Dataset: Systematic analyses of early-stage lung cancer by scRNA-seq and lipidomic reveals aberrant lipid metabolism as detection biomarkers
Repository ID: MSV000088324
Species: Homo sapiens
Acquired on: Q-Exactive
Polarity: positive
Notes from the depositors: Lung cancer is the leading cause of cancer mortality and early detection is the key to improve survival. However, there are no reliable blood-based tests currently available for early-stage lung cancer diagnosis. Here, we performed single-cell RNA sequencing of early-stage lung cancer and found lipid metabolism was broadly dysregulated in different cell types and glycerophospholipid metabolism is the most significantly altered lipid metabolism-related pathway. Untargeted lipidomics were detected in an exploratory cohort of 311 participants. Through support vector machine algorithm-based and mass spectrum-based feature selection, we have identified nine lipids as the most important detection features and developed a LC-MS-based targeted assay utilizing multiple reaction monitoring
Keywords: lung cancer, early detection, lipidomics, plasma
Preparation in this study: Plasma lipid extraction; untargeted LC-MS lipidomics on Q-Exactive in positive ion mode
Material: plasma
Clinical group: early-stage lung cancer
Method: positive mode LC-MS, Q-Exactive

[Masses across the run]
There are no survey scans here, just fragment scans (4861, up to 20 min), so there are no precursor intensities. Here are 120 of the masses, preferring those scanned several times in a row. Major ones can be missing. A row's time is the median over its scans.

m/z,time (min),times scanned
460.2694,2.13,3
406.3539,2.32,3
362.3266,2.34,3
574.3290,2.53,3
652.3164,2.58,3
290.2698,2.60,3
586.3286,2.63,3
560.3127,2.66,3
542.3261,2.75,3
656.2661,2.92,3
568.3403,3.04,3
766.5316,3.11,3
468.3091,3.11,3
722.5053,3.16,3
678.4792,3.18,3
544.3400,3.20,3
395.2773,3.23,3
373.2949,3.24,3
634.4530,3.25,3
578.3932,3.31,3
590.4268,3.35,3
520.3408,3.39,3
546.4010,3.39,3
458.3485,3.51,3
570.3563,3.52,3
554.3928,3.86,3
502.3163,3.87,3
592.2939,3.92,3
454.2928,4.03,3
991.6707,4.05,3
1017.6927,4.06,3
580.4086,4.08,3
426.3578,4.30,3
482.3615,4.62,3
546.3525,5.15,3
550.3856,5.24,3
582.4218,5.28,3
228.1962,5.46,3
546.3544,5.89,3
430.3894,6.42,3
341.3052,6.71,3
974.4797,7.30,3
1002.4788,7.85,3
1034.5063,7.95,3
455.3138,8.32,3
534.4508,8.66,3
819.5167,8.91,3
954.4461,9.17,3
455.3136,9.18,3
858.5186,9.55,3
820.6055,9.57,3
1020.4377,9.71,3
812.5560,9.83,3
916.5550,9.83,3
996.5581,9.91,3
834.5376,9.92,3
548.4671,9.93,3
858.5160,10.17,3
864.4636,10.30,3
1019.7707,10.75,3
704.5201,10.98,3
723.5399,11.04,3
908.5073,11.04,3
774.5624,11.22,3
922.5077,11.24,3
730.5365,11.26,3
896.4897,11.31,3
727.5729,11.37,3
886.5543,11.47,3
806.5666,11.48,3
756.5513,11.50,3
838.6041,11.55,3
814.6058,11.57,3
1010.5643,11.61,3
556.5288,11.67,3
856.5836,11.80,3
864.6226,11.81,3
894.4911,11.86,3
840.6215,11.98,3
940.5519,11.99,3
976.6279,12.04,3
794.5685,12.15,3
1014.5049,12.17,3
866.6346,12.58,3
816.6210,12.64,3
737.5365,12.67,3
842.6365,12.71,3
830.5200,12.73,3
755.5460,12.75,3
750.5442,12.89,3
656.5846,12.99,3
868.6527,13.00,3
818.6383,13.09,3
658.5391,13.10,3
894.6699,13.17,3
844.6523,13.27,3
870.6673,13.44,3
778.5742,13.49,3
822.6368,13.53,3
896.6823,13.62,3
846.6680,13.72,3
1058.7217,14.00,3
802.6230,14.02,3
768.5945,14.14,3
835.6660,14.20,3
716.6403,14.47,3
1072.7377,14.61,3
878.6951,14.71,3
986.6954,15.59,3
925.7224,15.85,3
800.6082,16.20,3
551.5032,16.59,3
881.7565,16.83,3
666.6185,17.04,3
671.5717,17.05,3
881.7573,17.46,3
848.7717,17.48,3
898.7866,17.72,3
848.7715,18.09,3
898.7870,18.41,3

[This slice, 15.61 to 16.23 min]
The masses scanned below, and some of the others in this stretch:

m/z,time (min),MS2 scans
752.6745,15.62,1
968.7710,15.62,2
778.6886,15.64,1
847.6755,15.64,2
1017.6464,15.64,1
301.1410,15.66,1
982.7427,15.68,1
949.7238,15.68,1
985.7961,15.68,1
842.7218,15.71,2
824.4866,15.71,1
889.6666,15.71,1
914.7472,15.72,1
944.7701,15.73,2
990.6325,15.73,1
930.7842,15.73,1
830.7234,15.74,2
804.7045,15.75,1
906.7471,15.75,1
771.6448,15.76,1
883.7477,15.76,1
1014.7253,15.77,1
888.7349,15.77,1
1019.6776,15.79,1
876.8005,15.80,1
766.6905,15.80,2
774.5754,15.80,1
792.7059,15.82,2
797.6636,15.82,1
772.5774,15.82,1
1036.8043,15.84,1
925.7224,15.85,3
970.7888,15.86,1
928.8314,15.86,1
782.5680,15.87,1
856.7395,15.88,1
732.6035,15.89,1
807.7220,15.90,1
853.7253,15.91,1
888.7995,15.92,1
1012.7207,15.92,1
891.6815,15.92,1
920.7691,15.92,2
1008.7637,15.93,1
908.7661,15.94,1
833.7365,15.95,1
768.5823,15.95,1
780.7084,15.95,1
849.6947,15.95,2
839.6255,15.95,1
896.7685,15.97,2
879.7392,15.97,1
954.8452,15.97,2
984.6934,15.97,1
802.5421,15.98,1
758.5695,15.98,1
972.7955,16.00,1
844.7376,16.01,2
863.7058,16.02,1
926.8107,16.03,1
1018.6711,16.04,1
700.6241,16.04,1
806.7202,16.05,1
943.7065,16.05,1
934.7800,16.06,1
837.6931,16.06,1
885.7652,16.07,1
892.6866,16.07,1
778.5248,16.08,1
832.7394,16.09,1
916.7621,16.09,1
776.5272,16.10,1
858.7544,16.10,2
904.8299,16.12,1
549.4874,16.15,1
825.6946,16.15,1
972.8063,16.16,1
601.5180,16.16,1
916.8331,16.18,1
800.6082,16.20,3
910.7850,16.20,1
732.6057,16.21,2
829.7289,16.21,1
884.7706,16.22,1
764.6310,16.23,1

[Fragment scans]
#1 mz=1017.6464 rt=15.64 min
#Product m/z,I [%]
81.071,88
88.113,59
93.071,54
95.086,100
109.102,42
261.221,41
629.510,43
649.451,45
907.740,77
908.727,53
Low-mass fragments fit 109.102 C8H13+, 95.086 C7H11+, 93.071 C7H9+, 88.113 C5H14N+, 81.071 C6H9+.

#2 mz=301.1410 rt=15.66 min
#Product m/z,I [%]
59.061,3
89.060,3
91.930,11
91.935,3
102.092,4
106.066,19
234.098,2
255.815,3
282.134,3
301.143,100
Low-mass fragments fit 106.066 C7H8N+, 89.060 C4H9O2+, 59.061 C2H7N2+.

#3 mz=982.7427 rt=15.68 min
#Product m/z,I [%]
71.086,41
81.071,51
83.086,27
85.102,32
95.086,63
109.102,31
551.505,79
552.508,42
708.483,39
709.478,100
Low-mass fragments fit 109.102 C8H13+, 95.086 C7H11+, 85.102 C6H13+, 83.086 C6H11+, 81.071 C6H9+, 71.086 C5H11+.

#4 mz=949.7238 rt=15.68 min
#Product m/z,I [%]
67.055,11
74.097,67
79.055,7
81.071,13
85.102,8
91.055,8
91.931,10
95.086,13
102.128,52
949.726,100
Tentative composition C61H98NaO6+. This scan alone may not settle the call.

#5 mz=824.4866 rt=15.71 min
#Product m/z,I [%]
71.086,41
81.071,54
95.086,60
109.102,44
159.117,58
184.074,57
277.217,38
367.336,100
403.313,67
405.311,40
Low-mass fragments fit 109.102 C8H13+, 95.086 C7H11+, 81.071 C6H9+, 71.086 C5H11+.

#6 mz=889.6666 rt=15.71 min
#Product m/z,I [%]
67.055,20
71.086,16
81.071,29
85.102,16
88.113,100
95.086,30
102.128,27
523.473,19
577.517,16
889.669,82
Composition C55H94KO6+; not identified further. Class: Glycerolipids. This ion alone may not settle the call.
Fragment ions: m/z 67.055 C5H7+ | m/z 71.086 C5H11+ | m/z 81.071 C6H9+ | m/z 85.102 C6H13+ | m/z 95.086 C7H11+ | m/z 523.473 C33H63O4+ | m/z 577.517 C39H70K+ | m/z 889.669 C55H94KO6+ (precursor)

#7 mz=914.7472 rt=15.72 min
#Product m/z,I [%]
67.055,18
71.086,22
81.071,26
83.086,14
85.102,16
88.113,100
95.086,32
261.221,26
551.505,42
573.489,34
Low-mass fragments fit 95.086 C7H11+, 88.113 C5H14N+, 85.102 C6H13+, 83.086 C6H11+, 81.071 C6H9+, 71.086 C5H11+, 67.055 C5H7+.

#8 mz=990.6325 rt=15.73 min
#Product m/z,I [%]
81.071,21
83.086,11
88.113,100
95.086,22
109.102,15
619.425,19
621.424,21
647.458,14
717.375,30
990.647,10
Low-mass fragments fit 109.102 C8H13+, 95.086 C7H11+, 88.113 C5H14N+, 83.086 C6H11+, 81.071 C6H9+.

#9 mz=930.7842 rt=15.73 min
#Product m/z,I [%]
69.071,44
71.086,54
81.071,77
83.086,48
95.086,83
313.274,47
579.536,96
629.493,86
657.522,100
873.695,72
Low-mass fragments fit 95.086 C7H11+, 83.086 C6H11+, 81.071 C6H9+, 71.086 C5H11+, 69.071 C5H9+.

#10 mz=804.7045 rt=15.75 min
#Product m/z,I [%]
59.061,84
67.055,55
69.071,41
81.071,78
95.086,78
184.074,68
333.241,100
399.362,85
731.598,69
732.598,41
Low-mass fragments fit 95.086 C7H11+, 81.071 C6H9+, 69.071 C5H9+, 67.055 C5H7+, 59.061 C2H7N2+.

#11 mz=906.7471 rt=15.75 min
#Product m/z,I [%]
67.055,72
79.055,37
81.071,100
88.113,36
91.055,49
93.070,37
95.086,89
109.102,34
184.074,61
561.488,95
Low-mass fragments fit 109.102 C8H13+, 95.086 C7H11+, 93.070 C7H9+, 91.055 C7H7+, 88.113 C5H14N+, 81.071 C6H9+, 79.055 C6H7+, 67.055 C5H7+.

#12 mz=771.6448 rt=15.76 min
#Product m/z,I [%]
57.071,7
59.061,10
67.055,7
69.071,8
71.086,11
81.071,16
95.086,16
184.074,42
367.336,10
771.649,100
Low-mass fragments fit 95.086 C7H11+, 81.071 C6H9+, 71.086 C5H11+, 69.071 C5H9+, 67.055 C5H7+, 59.061 C2H7N2+, 57.071 C4H9+.

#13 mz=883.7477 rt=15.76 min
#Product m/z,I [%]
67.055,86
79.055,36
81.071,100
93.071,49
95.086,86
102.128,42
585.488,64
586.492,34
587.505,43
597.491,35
Tentative composition C55H99N2O6+. This ion alone may not settle the call.
Fragment ions: m/z 67.055 C5H7+ | m/z 79.055 C6H7+ | m/z 81.071 C6H9+ | m/z 93.071 C7H9+ | m/z 95.086 C7H11+ | m/z 102.128 C6H16N+

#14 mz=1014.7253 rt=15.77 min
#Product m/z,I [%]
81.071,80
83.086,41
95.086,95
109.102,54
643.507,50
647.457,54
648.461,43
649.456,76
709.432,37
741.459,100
Low-mass fragments fit 109.102 C8H13+, 95.086 C7H11+, 83.086 C6H11+, 81.071 C6H9+.

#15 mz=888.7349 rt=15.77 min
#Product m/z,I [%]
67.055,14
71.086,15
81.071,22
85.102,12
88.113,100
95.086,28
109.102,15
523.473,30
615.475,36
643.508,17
Low-mass fragments fit 109.102 C8H13+, 95.086 C7H11+, 88.113 C5H14N+, 85.102 C6H13+, 81.071 C6H9+, 71.086 C5H11+, 67.055 C5H7+.

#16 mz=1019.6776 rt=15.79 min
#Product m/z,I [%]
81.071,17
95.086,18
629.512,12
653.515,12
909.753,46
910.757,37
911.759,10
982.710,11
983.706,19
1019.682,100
Mass differences fit HCl to 983.706. Low-mass fragments fit 95.086 C7H11+, 81.071 C6H9+.

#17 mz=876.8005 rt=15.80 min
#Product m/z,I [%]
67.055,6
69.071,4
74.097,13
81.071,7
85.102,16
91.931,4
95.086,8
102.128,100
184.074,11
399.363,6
Tentative composition C55H106NO6+. Class: Glycerolipids.
Fragment ions: m/z 67.055 C5H7+ | m/z 69.071 C5H9+ | m/z 81.071 C6H9+ | m/z 85.102 C6H13+ | m/z 95.086 C7H11+ | m/z 399.363 C28H47O+

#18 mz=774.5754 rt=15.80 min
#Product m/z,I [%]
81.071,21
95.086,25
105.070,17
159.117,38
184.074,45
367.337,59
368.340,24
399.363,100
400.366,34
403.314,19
Low-mass fragments fit 105.070 C8H9+, 95.086 C7H11+, 81.071 C6H9+.

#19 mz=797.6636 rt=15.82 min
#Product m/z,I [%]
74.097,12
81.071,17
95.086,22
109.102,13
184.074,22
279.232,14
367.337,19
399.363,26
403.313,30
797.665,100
Low-mass fragments fit 109.102 C8H13+, 95.086 C7H11+, 81.071 C6H9+, 74.097 C4H12N+.

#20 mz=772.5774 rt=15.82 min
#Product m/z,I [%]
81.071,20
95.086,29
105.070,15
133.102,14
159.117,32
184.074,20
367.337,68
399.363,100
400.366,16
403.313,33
Low-mass fragments fit 133.102 C10H13+, 105.070 C8H9+, 95.086 C7H11+, 81.071 C6H9+.

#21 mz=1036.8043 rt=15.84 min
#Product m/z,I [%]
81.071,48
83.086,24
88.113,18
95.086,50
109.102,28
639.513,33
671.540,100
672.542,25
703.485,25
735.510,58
Low-mass fragments fit 109.102 C8H13+, 95.086 C7H11+, 88.113 C5H14N+, 83.086 C6H11+, 81.071 C6H9+.

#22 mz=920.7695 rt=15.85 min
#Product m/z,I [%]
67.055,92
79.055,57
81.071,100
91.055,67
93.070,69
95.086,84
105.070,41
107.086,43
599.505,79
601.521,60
Level 3: TG 56:8 | C59H98O6 | [M+NH4]+.
Fragment ions: m/z 67.055 C5H7+ | m/z 79.055 C6H7+ | m/z 81.071 C6H9+ | m/z 91.055 C7H7+ | m/z 93.070 C7H9+ | m/z 95.086 C7H11+ | m/z 105.070 C8H9+ | m/z 107.086 C8H11+ | m/z 599.505 C39H67O4+ | m/z 601.521 C39H69O4+

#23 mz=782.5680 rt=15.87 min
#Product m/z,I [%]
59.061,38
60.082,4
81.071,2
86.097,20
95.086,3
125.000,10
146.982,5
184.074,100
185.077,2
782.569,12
Tentative composition C44H81NO8P+. Class: Glycerophospholipids.
Fragment ions: m/z 60.082 C3H10N+ | m/z 86.097 C5H12N+ | m/z 125.000 C2H6O4P+ | m/z 782.569 C44H81NO8P+ (precursor)

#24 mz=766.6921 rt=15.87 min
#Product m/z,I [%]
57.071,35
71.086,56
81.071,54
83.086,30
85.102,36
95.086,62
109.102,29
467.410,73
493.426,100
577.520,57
Level 3: TG 44:1 | C47H88O6 | [M+NH4]+.
Fragment ions: m/z 57.071 C4H9+ | m/z 71.086 C5H11+ | m/z 81.071 C6H9+ | m/z 83.086 C6H11+ | m/z 85.102 C6H13+ | m/z 95.086 C7H11+ | m/z 109.102 C8H13+ | m/z 467.410 C29H55O4+ | m/z 493.426 C31H57O4+ | m/z 577.520 C37H69O4+

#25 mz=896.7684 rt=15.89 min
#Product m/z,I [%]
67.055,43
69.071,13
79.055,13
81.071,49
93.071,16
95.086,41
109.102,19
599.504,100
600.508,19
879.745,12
triacylglycerol; TG 54:6; C57H98O6; [M+NH4]+.
Fragment ions: m/z 67.055 C5H7+ | m/z 69.071 C5H9+ | m/z 79.055 C6H7+ | m/z 81.071 C6H9+ | m/z 93.071 C7H9+ | m/z 95.086 C7H11+ | m/z 109.102 C8H13+ | m/z 599.504 C39H67O4+ | m/z 879.745 C57H99O6+ (loss of NH3)

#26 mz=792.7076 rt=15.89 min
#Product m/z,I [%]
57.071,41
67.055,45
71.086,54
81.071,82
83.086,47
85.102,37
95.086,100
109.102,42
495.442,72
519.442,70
Lipid: TG 46:2 (C49H90O6, [M+NH4]+).
Fragment ions: m/z 57.071 C4H9+ | m/z 67.055 C5H7+ | m/z 71.086 C5H11+ | m/z 81.071 C6H9+ | m/z 83.086 C6H11+ | m/z 85.102 C6H13+ | m/z 95.086 C7H11+ | m/z 109.102 C8H13+ | m/z 495.442 C31H59O4+ | m/z 519.442 C33H59O4+

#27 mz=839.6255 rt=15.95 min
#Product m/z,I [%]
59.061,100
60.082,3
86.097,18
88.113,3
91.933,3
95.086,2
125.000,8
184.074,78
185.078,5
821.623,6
Tentative composition C47H88N2O8P+.
Fragment ions: m/z 59.061 C2H7N2+ | m/z 86.097 C5H12N+ | m/z 125.000 C2H6O4P+ | m/z 821.623 C47H86N2O7P+ (loss of H2O)

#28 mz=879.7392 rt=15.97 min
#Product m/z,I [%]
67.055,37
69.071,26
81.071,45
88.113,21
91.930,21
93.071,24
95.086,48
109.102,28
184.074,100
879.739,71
Elutes with scan 25, and the two masses fit one molecule, C57H98O6, as [M+NH4]+ there and [M+H]+ here. Without that clue: Low-mass fragments fit 109.102 C8H13+, 95.086 C7H11+, 93.071 C7H9+, 88.113 C5H14N+, 81.071 C6H9+, 69.071 C5H9+, 67.055 C5H7+.

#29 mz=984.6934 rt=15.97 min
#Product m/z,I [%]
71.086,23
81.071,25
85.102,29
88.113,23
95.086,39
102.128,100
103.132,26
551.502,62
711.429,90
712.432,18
Low-mass fragments fit 102.128 C6H16N+, 95.086 C7H11+, 88.113 C5H14N+, 85.102 C6H13+, 81.071 C6H9+, 71.086 C5H11+.

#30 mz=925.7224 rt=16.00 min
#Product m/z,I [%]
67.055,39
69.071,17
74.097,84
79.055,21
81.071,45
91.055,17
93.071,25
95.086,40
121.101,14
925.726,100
Appears at about the same time as scan 22, and together they fit one molecule, C59H98O6, as [M+NH4]+ there and [M+Na]+ here. That would make the ion C59H98NaO6+.
Fragment ions: m/z 67.055 C5H7+ | m/z 69.071 C5H9+ | m/z 79.055 C6H7+ | m/z 81.071 C6H9+ | m/z 91.055 C7H7+ | m/z 93.071 C7H9+ | m/z 95.086 C7H11+ | m/z 121.101 C9H13+ | m/z 925.726 C59H98NaO6+ (precursor)

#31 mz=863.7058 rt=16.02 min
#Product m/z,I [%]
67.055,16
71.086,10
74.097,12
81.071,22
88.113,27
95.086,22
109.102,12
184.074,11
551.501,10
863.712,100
Low-mass fragments fit 109.102 C8H13+, 95.086 C7H11+, 88.113 C5H14N+, 81.071 C6H9+, 74.097 C4H12N+, 71.086 C5H11+, 67.055 C5H7+.

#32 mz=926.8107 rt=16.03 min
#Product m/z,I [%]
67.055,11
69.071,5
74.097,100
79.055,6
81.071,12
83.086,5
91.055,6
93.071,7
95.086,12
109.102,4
Tentative composition C59H108NO6+. This scan alone may not settle the call.
Fragment ions: m/z 67.055 C5H7+ | m/z 69.071 C5H9+ | m/z 79.055 C6H7+ | m/z 81.071 C6H9+ | m/z 83.086 C6H11+ | m/z 91.055 C7H7+ | m/z 93.071 C7H9+ | m/z 95.086 C7H11+ | m/z 109.102 C8H13+

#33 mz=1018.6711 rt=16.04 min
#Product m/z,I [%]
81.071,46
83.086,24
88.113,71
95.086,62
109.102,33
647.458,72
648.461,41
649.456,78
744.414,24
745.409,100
Low-mass fragments fit 109.102 C8H13+, 95.086 C7H11+, 88.113 C5H14N+, 83.086 C6H11+, 81.071 C6H9+.

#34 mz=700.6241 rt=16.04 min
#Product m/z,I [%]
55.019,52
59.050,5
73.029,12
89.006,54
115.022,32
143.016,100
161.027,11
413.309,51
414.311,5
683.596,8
Tentative composition C42H86NO4S+.
Fragment ions: m/z 55.019 C3H3O+ | m/z 59.050 C3H7O+ | m/z 73.029 C3H5O2+ | m/z 89.006 C3H5OS+ | m/z 115.022 C5H7OS+ | m/z 143.016 C6H7O2S+ | m/z 161.027 C6H9O3S+
Ranked candidates for C42H82O4S [M+NH4]+: CC(C)CCCCCCCCCCCCCCCOC(=O)CCSCCC(=O)OCCCCCCCCCCCCCCCC(C)C: 0.20 | octadecyl 3-(3-octadecoxy-3-oxopropyl)sulfanylpropanoate, CCCCCCCCCCCCCCCCCCOC(=O)CCSCCC(=O)OCCCCCCCCCCCCCCCCCC: 0.11 | CCCCCCCCC(CCCCCCCC)COC(=O)CCSCCC(=O)OCC(CCCCCCCC)CCCCCCCC: 0.07 | something else: 0.62

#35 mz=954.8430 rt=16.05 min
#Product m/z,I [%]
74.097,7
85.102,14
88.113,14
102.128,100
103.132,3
Tentative composition C61H112NO6+.
Fragment ions: m/z 85.102 C6H13+

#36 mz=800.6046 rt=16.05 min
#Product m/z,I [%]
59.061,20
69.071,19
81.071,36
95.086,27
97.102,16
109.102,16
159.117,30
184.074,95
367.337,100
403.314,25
Low-mass fragments fit 159.117 C12H15+, 109.102 C8H13+, 97.102 C7H13+, 95.086 C7H11+, 81.071 C6H9+, 69.071 C5H9+, 59.061 C2H7N2+.

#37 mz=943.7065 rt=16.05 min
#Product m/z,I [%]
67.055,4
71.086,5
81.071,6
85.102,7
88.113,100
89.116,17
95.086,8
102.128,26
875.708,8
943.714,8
Low-mass fragments fit 102.128 C6H16N+, 95.086 C7H11+, 88.113 C5H14N+, 85.102 C6H13+, 81.071 C6H9+, 71.086 C5H11+.

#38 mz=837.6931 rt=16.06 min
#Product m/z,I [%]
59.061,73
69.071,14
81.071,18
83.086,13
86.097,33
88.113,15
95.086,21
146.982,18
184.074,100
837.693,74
Low-mass fragments fit 95.086 C7H11+, 88.113 C5H14N+, 86.097 C5H12N+, 83.086 C6H11+, 81.071 C6H9+, 69.071 C5H9+, 59.061 C2H7N2+.

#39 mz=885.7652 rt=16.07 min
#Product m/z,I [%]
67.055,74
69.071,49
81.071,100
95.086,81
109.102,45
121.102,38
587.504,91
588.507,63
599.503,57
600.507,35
Tentative composition C55H101N2O6+. This ion alone may not settle the call.
Fragment ions: m/z 67.055 C5H7+ | m/z 69.071 C5H9+ | m/z 81.071 C6H9+ | m/z 95.086 C7H11+ | m/z 109.102 C8H13+ | m/z 121.102 C9H13+

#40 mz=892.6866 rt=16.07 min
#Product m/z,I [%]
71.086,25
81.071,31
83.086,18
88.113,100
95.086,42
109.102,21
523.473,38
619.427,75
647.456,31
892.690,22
Tentative composition C52H95NO8P+. The call may need more than this one scan.
Fragment ions: m/z 71.086 C5H11+ | m/z 81.071 C6H9+ | m/z 83.086 C6H11+ | m/z 88.113 C5H14N+ | m/z 95.086 C7H11+ | m/z 109.102 C8H13+ | m/z 523.473 C33H63O4+ | m/z 892.690 C52H95NO8P+ (precursor)

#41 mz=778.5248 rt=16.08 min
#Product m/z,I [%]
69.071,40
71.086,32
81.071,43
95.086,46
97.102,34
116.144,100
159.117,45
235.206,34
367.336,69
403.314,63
Low-mass fragments fit 159.117 C12H15+, 116.144 C7H18N+, 97.102 C7H13+, 95.086 C7H11+, 81.071 C6H9+, 71.086 C5H11+, 69.071 C5H9+.

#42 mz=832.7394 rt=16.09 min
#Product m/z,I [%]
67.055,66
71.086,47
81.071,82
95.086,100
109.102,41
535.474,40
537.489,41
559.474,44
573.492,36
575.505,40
[M+NH4]+ of TG 49:3, C52H94O6 (rule-based lipid annotation).
Fragment ions: m/z 67.055 C5H7+ | m/z 71.086 C5H11+ | m/z 81.071 C6H9+ | m/z 95.086 C7H11+ | m/z 109.102 C8H13+ | m/z 535.474 C34H63O4+ | m/z 537.489 C34H65O4+ | m/z 559.474 C36H63O4+ | m/z 573.492 C37H65O4+ | m/z 575.505 C37H67O4+

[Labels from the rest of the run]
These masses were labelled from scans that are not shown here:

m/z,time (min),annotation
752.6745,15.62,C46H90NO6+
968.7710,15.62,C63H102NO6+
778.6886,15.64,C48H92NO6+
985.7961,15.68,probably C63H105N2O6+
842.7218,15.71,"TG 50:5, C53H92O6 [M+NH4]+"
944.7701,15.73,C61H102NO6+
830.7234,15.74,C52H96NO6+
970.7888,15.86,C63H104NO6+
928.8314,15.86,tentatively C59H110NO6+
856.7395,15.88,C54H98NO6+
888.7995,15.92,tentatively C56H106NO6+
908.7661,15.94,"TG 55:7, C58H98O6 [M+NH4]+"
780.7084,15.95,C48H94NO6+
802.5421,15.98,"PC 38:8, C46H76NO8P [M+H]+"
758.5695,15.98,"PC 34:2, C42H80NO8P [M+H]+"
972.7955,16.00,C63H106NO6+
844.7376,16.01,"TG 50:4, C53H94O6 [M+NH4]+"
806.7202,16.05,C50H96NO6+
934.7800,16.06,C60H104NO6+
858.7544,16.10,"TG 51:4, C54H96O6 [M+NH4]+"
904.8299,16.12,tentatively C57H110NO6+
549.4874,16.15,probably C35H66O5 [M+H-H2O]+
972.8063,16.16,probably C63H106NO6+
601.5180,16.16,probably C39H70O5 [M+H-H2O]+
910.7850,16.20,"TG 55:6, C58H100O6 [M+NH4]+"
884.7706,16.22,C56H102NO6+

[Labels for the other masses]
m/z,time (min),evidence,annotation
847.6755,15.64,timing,probably [M+Na]+ of the molecule that gives 842.7218 (TG 50:5)
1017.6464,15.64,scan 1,unassigned
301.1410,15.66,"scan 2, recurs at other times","unassigned (perhaps background, or a peak's tail)"
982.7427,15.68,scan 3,unassigned
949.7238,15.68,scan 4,tentatively C61H98NaO6+
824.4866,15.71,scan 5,unassigned
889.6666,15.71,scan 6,probably C55H94KO6+
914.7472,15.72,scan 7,unassigned
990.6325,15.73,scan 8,unassigned
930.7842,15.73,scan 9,unassigned
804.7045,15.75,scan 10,unassigned
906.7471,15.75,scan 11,unassigned
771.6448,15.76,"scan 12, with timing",probably [M+Na]+ of the molecule that gives 766.6905 (TG 44:1)
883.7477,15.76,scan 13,tentatively C55H99N2O6+
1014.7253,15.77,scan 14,unassigned
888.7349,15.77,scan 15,unassigned
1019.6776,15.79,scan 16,unassigned
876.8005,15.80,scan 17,tentatively C55H106NO6+
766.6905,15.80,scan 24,"TG 44:1, C47H88O6 [M+NH4]+"
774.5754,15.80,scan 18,unassigned
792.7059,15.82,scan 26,"TG 46:2, C49H90O6 [M+NH4]+"
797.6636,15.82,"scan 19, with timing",probably [M+Na]+ of the molecule that gives 792.7059 (TG 46:2)
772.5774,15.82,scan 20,unassigned
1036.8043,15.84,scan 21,unassigned
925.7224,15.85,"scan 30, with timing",probably [M+Na]+ of the molecule that gives 920.7691 (TG 56:8)
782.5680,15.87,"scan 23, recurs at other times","tentatively C44H81NO8P+ (perhaps background, or a peak's tail)"
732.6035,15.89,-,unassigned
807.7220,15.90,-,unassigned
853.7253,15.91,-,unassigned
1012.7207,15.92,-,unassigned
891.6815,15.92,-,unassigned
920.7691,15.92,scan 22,"TG 56:8, C59H98O6 [M+NH4]+"
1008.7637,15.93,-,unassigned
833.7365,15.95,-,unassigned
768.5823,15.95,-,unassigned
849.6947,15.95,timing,probably [M+Na]+ of the molecule that gives 844.7376 (TG 50:4)
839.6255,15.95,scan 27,tentatively C47H88N2O8P+
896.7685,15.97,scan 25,"TG 54:6, C57H98O6 [M+NH4]+"
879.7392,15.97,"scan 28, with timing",probably [M+H]+ of the molecule that gives 896.7685 (TG 54:6)
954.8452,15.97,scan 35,tentatively C61H112NO6+
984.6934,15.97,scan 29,unassigned
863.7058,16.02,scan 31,unassigned
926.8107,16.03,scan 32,tentatively C59H108NO6+
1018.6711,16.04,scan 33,unassigned
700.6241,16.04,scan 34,tentatively C42H86NO4S+
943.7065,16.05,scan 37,unassigned
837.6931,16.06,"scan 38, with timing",probably [M+Na]+ of the molecule that gives 832.7394 (TG 49:3)
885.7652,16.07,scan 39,tentatively C55H101N2O6+
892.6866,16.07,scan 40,tentatively C52H95NO8P+
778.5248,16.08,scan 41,unassigned
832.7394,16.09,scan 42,"TG 49:3, C52H94O6 [M+NH4]+"
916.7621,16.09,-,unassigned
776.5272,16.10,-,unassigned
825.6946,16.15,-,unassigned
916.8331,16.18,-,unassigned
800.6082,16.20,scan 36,unassigned
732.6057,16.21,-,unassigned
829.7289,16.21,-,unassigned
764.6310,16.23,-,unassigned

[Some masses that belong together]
- At 15.71 min, 2 masses probably come from one molecule, TG 50:5 (C53H92O6): 842.7218 [M+NH4]+ and 847.6755 [M+Na]+.
- At 15.80 min, 2 masses probably come from one molecule, TG 44:1 (C47H88O6): 766.6905 [M+NH4]+ and 771.6448 [M+Na]+.
- At 15.82 min, 2 masses probably come from one molecule, TG 46:2 (C49H90O6): 792.7059 [M+NH4]+ and 797.6636 [M+Na]+.
- At 15.92 min, 2 masses probably come from one molecule, TG 56:8 (C59H98O6): 920.7691 [M+NH4]+ and 925.7224 [M+Na]+.
- At 15.97 min, 2 masses probably come from one molecule, TG 54:6 (C57H98O6): 896.7685 [M+NH4]+ and 879.7392 [M+H]+.
- At 16.01 min, 2 masses probably come from one molecule, TG 50:4 (C53H94O6): 844.7376 [M+NH4]+ and 849.6947 [M+Na]+.
- At 16.09 min, 2 masses probably come from one molecule, TG 49:3 (C52H94O6): 832.7394 [M+NH4]+ and 837.6931 [M+Na]+.